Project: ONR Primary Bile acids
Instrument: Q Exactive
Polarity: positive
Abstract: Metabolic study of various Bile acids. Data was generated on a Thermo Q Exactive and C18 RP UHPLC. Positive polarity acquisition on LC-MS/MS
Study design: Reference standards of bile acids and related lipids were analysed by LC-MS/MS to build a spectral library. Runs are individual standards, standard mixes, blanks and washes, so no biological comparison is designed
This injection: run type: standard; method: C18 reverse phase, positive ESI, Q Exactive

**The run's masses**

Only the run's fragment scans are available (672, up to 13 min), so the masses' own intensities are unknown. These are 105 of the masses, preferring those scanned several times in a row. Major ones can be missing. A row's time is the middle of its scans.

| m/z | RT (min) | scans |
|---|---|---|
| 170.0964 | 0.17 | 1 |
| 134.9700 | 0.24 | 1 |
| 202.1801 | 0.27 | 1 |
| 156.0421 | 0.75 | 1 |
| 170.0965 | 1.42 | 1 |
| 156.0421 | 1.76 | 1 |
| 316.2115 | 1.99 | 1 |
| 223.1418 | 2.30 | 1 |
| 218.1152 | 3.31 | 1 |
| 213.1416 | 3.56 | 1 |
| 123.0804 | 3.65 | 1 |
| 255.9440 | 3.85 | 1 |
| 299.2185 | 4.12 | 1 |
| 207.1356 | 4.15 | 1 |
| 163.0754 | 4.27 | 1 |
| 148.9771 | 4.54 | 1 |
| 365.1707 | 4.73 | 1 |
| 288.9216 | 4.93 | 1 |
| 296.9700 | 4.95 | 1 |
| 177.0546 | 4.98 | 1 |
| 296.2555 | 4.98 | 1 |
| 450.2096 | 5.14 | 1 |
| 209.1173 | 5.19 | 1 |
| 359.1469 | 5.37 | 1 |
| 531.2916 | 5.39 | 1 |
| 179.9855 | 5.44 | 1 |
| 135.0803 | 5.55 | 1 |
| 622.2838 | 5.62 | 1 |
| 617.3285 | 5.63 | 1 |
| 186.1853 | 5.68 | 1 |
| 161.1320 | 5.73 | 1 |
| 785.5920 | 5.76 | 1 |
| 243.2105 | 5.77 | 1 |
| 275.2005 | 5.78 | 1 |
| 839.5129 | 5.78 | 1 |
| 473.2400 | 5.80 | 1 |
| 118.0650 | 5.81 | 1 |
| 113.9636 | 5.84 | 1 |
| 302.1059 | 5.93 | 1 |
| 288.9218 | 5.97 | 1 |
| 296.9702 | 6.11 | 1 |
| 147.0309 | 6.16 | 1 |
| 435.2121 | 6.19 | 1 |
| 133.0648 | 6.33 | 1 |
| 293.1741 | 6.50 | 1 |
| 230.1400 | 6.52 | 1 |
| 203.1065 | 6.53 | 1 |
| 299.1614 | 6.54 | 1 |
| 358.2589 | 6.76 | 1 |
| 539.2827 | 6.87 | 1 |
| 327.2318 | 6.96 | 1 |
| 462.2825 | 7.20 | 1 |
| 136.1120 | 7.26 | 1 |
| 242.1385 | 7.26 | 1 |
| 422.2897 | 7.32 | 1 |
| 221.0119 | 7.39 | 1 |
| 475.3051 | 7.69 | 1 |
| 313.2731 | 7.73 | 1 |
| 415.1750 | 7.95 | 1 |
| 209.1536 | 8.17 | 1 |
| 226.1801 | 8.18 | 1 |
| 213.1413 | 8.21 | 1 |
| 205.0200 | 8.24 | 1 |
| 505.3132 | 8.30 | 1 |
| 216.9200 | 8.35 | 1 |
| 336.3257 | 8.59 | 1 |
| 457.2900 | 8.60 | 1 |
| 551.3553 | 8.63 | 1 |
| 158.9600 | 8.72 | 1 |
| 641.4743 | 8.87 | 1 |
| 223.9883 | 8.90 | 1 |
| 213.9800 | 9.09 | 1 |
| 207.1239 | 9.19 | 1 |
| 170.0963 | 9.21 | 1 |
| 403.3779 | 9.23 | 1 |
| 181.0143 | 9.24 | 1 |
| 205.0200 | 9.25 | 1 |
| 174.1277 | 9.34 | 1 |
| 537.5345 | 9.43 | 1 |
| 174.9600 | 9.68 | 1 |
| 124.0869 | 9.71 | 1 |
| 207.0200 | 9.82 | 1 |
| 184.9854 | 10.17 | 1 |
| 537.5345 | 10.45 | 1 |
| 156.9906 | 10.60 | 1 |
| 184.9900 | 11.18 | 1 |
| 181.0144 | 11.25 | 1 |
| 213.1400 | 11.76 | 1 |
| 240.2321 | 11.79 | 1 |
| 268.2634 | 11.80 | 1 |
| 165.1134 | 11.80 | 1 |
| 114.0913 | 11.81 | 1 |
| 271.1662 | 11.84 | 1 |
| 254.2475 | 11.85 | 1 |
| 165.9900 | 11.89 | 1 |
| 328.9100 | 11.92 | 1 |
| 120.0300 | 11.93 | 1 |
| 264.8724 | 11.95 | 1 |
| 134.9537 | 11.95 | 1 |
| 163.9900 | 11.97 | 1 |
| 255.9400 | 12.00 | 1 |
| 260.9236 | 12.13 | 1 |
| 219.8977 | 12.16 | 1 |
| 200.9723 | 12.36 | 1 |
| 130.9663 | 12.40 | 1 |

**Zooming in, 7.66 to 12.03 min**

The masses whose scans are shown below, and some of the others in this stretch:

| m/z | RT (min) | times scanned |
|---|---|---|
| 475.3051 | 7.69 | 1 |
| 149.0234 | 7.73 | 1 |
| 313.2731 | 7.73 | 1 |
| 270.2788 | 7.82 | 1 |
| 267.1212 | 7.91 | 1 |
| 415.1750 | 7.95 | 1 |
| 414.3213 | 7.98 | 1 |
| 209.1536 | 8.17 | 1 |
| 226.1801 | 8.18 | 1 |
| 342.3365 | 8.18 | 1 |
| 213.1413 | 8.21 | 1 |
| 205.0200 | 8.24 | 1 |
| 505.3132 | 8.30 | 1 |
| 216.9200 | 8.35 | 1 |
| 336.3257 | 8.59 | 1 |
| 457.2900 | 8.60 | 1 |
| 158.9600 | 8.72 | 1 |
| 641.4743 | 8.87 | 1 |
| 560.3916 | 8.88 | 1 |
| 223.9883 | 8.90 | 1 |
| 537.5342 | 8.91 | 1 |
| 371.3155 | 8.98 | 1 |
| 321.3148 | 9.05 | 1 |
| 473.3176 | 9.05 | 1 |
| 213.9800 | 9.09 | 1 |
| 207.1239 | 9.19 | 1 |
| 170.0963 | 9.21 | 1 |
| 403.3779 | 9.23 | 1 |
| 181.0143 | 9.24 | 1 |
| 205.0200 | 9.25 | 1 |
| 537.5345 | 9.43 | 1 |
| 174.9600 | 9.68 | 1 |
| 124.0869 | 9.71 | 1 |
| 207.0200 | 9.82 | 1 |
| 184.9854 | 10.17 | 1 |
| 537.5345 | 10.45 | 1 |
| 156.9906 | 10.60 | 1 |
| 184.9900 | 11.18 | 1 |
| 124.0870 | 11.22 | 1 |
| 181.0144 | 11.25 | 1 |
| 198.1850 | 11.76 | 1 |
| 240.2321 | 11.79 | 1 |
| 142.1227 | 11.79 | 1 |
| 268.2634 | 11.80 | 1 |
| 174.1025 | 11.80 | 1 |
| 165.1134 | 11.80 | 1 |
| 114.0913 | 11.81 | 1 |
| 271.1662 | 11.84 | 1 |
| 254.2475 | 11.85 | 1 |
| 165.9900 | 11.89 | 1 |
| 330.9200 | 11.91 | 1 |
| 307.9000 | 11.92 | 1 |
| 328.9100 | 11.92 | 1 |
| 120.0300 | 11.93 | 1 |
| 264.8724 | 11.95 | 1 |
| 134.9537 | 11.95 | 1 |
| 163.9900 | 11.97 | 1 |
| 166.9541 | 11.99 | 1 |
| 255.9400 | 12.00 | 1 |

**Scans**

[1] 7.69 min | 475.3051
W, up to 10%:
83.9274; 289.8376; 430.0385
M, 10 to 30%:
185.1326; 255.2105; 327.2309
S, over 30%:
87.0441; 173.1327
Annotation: Likely formula C28H42O6 ([M+H]+, ion C28H43O6+). (p = 0.94). Class: Prenol lipids.
Annotated peaks:
87.0441 C4H7O2+
173.1327 C13H17+
185.1326 C14H17+
255.2105 C19H27+
327.2309 C22H31O2+ (C6H12O4 lost)
Ranked candidates for C28H42O6 [M+H]+:
CC(=O)OCCOCCOCCOC(=O)C1(C)CCCC2(C)c3ccc(C(C)C)cc3CCC12 (in silico) (21%)
not listed (79%)

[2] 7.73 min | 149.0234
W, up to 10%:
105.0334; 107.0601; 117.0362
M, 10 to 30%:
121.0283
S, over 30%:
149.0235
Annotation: Composition C8H5O3+; not identified further. (p = 0.99).
Annotated peaks:
105.0334 C7H5O+ (CO2 lost)
121.0283 C7H5O2+ (CO lost)
149.0235 C8H5O3+ (precursor)

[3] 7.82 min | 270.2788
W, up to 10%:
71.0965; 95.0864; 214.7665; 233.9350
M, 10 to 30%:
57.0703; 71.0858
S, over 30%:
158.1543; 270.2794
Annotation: Likely formula C17H35NO ([M+H]+, ion C17H36NO+). (p = 0.96).
Annotated peaks:
57.0703 C4H9+
71.0858 C5H11+ (C12H25NO lost)
95.0864 C7H11+
158.1543 C9H20NO+ (C8H16 lost)
270.2794 C17H36NO+ (precursor)
Ranked candidates for C17H35NO [M+H]+:
N,N-bis(2-ethylhexyl)formamide, CCCCC(CC)CN(C=O)CC(CC)CCCC (28%)
N,N-dioctylformamide, CCCCCCCCN(C=O)CCCCCCCC (6%)
N-octylnonanamide, CCCCCCCCNC(=O)CCCCCCCC (4%)
not listed (62%)

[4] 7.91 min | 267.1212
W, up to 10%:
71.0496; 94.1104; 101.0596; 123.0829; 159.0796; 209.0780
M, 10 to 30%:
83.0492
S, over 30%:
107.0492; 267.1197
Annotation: Composition C14H19O5+; not identified further. (p = 0.99).
Annotated peaks:
71.0496 C4H7O+ (C10H12O4 lost)
83.0492 C5H7O+ (C9H12O4 lost)
101.0596 C5H9O2+ (C9H10O3 lost)
107.0492 C7H7O+ (C7H12O4 lost)
159.0796 C11H11O+ (C3H8O4 lost)

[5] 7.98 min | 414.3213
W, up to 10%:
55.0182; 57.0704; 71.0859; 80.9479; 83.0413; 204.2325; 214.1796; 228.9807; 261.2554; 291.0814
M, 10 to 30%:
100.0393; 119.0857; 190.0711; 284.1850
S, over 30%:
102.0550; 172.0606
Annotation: Likely formula C23H43NO5 ([M+H]+, ion C23H44NO5+). (p = 0.93).
Annotated peaks:
55.0182 C3H3O+
57.0704 C4H9+
71.0859 C5H11+
100.0393 C4H6NO2+
102.0550 C4H8NO2+
119.0857 C9H11+
172.0606 C7H10NO4+
190.0711 C7H12NO5+
214.1796 C12H24NO2+
284.1850 C15H26NO4+ (C8H18O lost)

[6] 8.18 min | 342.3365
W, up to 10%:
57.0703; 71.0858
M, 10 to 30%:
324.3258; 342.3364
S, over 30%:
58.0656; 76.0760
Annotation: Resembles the [M+H]+ spectrum of Lauric isopropanolamide (CCCCCCCCCCCC(=O)NCC(C)O, m/z 258.2428); the precursor differs by +C6H12. 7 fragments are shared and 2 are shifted. That gives C21H43NO2 ([M+H]+). Likely change: C6H12 more (longer chain).
Annotated peaks:
57.0703 C4H9+
58.0656 C3H8N+
71.0858 C5H11+
76.0760 C3H10NO+
324.3258 C21H42NO+ (H2O lost)
342.3364 C21H44NO2+ (precursor)

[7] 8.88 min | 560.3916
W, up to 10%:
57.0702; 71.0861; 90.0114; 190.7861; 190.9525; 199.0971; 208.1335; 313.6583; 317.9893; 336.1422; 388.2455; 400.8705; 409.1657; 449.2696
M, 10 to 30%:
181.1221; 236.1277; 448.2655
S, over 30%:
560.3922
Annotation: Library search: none. Formula candidates: C31H55NNaO6+ 0.12; C26H59NO9P+ 0.08. By mass alone: 71.0861 C5H11+, 57.0702 C4H9+.

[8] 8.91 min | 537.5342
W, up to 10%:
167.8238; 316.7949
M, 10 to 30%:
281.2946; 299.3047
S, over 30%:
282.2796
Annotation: Likely formula C34H68N2O2 ([M+H]+, ion C34H69N2O2+). (p = 0.99).
Annotated peaks:
281.2946 C18H37N2+
282.2796 C18H36NO+
299.3047 C18H39N2O+
Ranked candidates for C34H68N2O2 [M+H]+:
N-[2-(hexadecanoylamino)ethyl]hexadecanamide, CCCCCCCCCCCCCCCC(=O)NCCNC(=O)CCCCCCCCCCCCCCC (53%)
not listed (47%)

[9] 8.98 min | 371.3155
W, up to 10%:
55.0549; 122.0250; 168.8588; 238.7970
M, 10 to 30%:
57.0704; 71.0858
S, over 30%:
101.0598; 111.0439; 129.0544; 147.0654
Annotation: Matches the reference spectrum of Di(2-ethylhexyl) adipate. Formula C22H42O4, ion [M+H]+, structure C(CC)CC(CC)COC(=O)CCCCC(=O)OCC(CC)CCCC.
Annotated peaks:
55.0549 C4H7+
57.0704 C4H9+ (*CCCC)
71.0858 C5H11+
101.0598 C5H9O2+
111.0439 C6H7O2+
129.0544 C6H9O3+
147.0654 C6H11O4+

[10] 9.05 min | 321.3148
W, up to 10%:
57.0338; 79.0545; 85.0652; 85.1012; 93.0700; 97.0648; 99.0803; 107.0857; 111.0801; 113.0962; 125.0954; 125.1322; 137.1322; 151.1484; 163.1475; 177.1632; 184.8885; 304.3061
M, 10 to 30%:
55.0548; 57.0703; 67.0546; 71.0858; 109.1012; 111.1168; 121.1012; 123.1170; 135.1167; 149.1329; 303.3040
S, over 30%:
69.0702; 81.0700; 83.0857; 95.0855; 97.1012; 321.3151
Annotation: Composition C22H41O+; not identified further. (p = 1.00). Class: Fatty Acyls.
Annotated peaks:
55.0548 C4H7+
57.0703 C4H9+
67.0546 C5H7+
69.0702 C5H9+
71.0858 C5H11+
79.0545 C6H7+
81.0700 C6H9+
83.0857 C6H11+
85.1012 C6H13+
93.0700 C7H9+
95.0855 C7H11+
97.0648 C6H9O+
97.1012 C7H13+
107.0857 C8H11+
109.1012 C8H13+
111.0801 C7H11O+
111.1168 C8H15+
121.1012 C9H13+
123.1170 C9H15+ (C13H26O lost)
125.1322 C9H17+ (C13H24O lost)
135.1167 C10H15+ (C12H26O lost)
137.1322 C10H17+ (C12H24O lost)
149.1329 C11H17+ (C11H24O lost)
151.1484 C11H19+ (C11H22O lost)
163.1475 C12H19+ (C10H22O lost)
177.1632 C13H21+ (C9H20O lost)
303.3040 C22H39+ (H2O lost)
321.3151 C22H41O+ (precursor)

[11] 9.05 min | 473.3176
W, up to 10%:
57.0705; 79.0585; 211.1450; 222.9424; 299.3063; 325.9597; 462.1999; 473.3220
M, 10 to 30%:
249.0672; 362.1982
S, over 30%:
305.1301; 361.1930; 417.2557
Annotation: Likely formula C29H45O3P ([M+H]+, ion C29H46O3P+). (p = 0.92). Class: Benzene and substituted derivatives.
Annotated peaks:
57.0705 C4H9+
249.0672 C13H14O3P+
305.1301 C17H22O3P+ (C12H24 lost)
361.1930 C21H30O3P+ (C8H16 lost)
417.2557 C25H38O3P+ (C4H8 lost)
473.3220 C29H46O3P+ (precursor)
Ranked candidates for C29H45O3P [M+H]+:
CC(C)(C)c1ccc(OP(C)(=O)Oc2ccc(C(C)(C)C)cc2C(C)(C)C)c(C(C)(C)C)c1 (25%)
bis(2,4-ditert-butylphenyl) methyl phosphite, COP(Oc1ccc(C(C)(C)C)cc1C(C)(C)C)Oc1ccc(C(C)(C)C)cc1C(C)(C)C (14%)
Cc1cc(C(C)(C)C)c(OP(O)Oc2ccc(C(C)(C)C)cc2C(C)(C)C)c(C(C)(C)C)c1 (11%)
not listed (50%)

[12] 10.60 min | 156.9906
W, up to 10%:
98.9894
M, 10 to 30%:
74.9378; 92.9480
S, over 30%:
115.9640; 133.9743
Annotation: Likely inorganic or metal-containing ion. (p = 0.80)

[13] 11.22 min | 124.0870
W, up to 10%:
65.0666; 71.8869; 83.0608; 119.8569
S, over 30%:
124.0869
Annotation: Composition C6H10N3+; not identified further.

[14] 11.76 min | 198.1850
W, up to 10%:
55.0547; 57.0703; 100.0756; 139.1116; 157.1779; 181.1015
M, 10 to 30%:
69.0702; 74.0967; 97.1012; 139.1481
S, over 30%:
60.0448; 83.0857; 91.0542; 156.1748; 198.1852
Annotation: Likely formula C12H23NO ([M+H]+, ion C12H24NO+). (p = 0.86).
Annotated peaks:
55.0547 C4H7+ (C8H17NO lost)
57.0703 C4H9+ (C8H15NO lost)
60.0448 C2H6NO+ (C10H18 lost)
69.0702 C5H9+ (C7H15NO lost)
74.0967 C4H12N+ (C8H12O lost)
83.0857 C6H11+ (C6H13NO lost)
91.0542 C7H7+
97.1012 C7H13+ (C5H11NO lost)
100.0756 C5H10NO+ (C7H14 lost)
139.1116 C9H15O+ (C3H9N lost)
139.1481 C10H19+ (C2H5NO lost)
156.1748 C10H22N+ (C2H2O lost)
198.1852 C12H24NO+ (precursor)

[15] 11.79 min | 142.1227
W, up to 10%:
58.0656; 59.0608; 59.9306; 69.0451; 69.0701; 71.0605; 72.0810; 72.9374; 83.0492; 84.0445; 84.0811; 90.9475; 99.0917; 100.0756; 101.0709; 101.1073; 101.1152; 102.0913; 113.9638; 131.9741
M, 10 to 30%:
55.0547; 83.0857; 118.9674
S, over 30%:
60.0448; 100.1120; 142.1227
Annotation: Composition C8H16NO+; not identified further. (p = 0.99).
Annotated peaks:
55.0547 C4H7+ (C4H9NO lost)
58.0656 C3H8N+ (C5H8O lost)
60.0448 C2H6NO+ (C6H10 lost)
69.0701 C5H9+ (C3H7NO lost)
72.0810 C4H10N+ (C4H6O lost)
83.0492 C5H7O+ (C3H9N lost)
83.0857 C6H11+ (C2H5NO lost)
84.0445 C4H6NO+ (C4H10 lost)
84.0811 C5H10N+ (C3H6O lost)
100.0756 C5H10NO+ (C3H6 lost)
100.1120 C6H14N+ (C2H2O lost)
102.0913 C5H12NO+ (C3H4 lost)
142.1227 C8H16NO+ (precursor)

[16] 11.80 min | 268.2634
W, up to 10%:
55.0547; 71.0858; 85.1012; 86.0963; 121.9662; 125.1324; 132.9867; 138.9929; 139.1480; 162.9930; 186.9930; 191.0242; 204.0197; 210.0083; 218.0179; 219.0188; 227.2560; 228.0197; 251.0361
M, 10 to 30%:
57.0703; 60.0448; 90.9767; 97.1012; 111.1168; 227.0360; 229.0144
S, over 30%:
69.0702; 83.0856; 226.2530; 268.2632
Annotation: Tentative composition C17H34NO+. (p = 0.88).
Annotated peaks:
55.0547 C4H7+
57.0703 C4H9+
60.0448 C2H6NO+
69.0702 C5H9+ (C12H25NO lost)
71.0858 C5H11+ (C12H23NO lost)
83.0856 C6H11+ (C11H23NO lost)
85.1012 C6H13+ (C11H21NO lost)
97.1012 C7H13+ (C10H21NO lost)
111.1168 C8H15+ (C9H19NO lost)
125.1324 C9H17+ (C8H17NO lost)
139.1480 C10H19+ (C7H15NO lost)
226.2530 C15H32N+ (C2H2O lost)
268.2632 C17H34NO+ (precursor)

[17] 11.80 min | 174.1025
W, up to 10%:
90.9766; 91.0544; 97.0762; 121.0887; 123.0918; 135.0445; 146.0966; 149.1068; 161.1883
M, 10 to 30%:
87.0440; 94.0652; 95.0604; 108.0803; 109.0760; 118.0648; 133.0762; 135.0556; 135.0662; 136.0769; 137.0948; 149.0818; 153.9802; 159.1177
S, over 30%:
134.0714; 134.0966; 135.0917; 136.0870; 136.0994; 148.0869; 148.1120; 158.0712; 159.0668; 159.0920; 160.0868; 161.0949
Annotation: Tentative composition C10H12N3+. This spectrum alone may not be enough to confirm it. (p = 0.73).
Annotated peaks:
91.0544 C7H7+ (C3H5N3 lost)
94.0652 C6H8N+ (C4H4N2 lost)
95.0604 C5H7N2+ (C5H5N lost)
97.0762 C5H9N2+ (C5H3N lost)
108.0803 C7H10N+ (C3H2N2 lost)
109.0760 C6H9N2+ (C4H3N lost)
118.0648 C8H8N+ (C2H4N2 lost)
133.0762 C8H9N2+ (C2H3N lost)
134.0714 C7H8N3+ (C3H4 lost)
134.0966 C9H12N+ (CN2 lost)
135.0917 C8H11N2+ (C2HN lost)
136.0870 C7H10N3+ (C3H2 lost)
148.0869 C8H10N3+ (C2H2 lost)
158.0712 C9H8N3+ (CH4 lost)
160.0868 C9H10N3+ (CH2 lost)
161.0949 C9H11N3+•

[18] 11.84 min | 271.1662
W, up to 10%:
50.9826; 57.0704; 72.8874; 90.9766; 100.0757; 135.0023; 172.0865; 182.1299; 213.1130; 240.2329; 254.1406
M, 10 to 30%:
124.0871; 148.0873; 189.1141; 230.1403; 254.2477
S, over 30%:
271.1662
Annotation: Composition C14H19N6+; not identified further. Another ion of the same compound would help confirm this. (p = 0.93).
Annotated peaks:
57.0704 C4H9+
124.0871 C6H10N3+ (C8H9N3 lost)
148.0873 C8H10N3+ (C6H9N3 lost)
172.0865 C10H10N3+ (C4H9N3 lost)
189.1141 C10H13N4+ (C4H6N2 lost)
213.1130 C12H13N4+ (C2H6N2 lost)
230.1403 C12H16N5+ (C2H3N lost)
254.1406 C14H16N5+ (NH3 lost)
271.1662 C14H19N6+ (precursor)

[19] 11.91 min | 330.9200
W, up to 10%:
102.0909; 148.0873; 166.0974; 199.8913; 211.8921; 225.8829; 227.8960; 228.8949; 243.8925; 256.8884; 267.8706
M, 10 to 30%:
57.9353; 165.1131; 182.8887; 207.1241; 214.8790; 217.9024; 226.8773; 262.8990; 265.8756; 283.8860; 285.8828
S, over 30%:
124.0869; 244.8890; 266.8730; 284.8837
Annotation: Likely inorganic or metal-containing ion. (p = 0.80)

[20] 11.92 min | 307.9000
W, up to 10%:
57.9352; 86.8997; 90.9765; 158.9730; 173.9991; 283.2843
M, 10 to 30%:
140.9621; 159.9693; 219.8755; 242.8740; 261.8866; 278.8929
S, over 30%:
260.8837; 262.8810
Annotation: Likely inorganic or metal-containing ion. (p = 0.80)

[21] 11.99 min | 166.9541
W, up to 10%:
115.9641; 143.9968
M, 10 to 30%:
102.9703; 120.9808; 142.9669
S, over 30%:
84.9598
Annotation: Likely inorganic or metal-containing ion. (p = 0.80)

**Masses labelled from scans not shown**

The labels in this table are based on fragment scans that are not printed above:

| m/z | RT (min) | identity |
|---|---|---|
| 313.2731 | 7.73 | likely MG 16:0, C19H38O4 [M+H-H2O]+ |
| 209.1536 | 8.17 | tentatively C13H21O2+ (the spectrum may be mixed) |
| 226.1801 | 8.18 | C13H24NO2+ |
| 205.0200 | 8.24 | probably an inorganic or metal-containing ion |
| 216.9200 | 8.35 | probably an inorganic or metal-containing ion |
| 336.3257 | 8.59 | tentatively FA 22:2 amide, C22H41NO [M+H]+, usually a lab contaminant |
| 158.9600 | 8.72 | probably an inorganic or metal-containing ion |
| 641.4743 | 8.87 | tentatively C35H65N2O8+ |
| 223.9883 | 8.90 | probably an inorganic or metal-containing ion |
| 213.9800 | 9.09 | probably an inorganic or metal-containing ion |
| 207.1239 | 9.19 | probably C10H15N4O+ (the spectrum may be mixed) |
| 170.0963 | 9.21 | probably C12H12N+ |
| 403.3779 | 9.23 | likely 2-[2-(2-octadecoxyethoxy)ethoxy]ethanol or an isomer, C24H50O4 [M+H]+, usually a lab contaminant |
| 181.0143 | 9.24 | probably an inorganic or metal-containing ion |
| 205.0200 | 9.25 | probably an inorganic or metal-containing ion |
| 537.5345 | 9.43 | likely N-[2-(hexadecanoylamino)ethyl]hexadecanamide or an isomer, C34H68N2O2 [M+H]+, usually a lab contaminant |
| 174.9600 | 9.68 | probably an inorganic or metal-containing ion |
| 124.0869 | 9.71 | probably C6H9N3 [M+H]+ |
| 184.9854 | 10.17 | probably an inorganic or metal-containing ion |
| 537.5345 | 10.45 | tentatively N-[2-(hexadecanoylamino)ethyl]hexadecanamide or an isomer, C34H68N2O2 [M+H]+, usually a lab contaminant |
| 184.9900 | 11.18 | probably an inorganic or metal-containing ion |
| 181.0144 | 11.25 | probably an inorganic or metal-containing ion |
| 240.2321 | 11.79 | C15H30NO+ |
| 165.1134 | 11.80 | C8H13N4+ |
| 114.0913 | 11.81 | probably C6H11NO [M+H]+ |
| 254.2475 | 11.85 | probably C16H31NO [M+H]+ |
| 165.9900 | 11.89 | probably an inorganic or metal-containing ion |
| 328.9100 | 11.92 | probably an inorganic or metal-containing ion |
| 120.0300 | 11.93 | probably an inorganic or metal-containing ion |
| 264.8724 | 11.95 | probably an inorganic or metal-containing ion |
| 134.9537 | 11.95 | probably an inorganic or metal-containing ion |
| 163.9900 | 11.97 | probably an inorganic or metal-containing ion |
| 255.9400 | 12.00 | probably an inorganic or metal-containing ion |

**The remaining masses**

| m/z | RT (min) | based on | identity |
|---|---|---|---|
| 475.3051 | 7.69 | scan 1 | probably C28H42O6 [M+H]+ |
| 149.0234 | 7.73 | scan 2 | C8H5O3+ |
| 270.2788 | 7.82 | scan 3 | probably C17H35NO [M+H]+ |
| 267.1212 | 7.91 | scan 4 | C14H19O5+ |
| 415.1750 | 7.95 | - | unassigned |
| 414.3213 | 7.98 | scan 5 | probably C23H43NO5 [M+H]+ |
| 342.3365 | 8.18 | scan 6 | probably C21H43NO2 [M+H]+ |
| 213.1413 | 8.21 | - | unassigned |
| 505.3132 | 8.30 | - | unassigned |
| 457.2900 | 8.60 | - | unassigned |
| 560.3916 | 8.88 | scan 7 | unassigned |
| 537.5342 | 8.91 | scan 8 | probably C34H68N2O2 [M+H]+ |
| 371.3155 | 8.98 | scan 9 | putatively Di(2-ethylhexyl) adipate, C22H42O4 [M+H]+, usually a lab contaminant |
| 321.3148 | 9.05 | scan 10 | C22H41O+ |
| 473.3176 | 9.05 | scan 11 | probably C29H45O3P [M+H]+ |
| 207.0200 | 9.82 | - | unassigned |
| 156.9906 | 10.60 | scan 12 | probably an inorganic or metal-containing ion |
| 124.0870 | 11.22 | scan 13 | probably C6H10N3+ |
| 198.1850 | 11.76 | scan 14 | probably C12H23NO [M+H]+ |
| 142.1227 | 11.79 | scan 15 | C8H16NO+ |
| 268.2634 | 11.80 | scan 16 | tentatively C17H34NO+ |
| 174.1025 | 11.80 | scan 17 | tentatively C10H12N3+ |
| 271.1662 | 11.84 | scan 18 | probably C14H19N6+ |
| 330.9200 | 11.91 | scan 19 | probably an inorganic or metal-containing ion |
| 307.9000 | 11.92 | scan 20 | probably an inorganic or metal-containing ion |
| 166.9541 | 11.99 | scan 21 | probably an inorganic or metal-containing ion |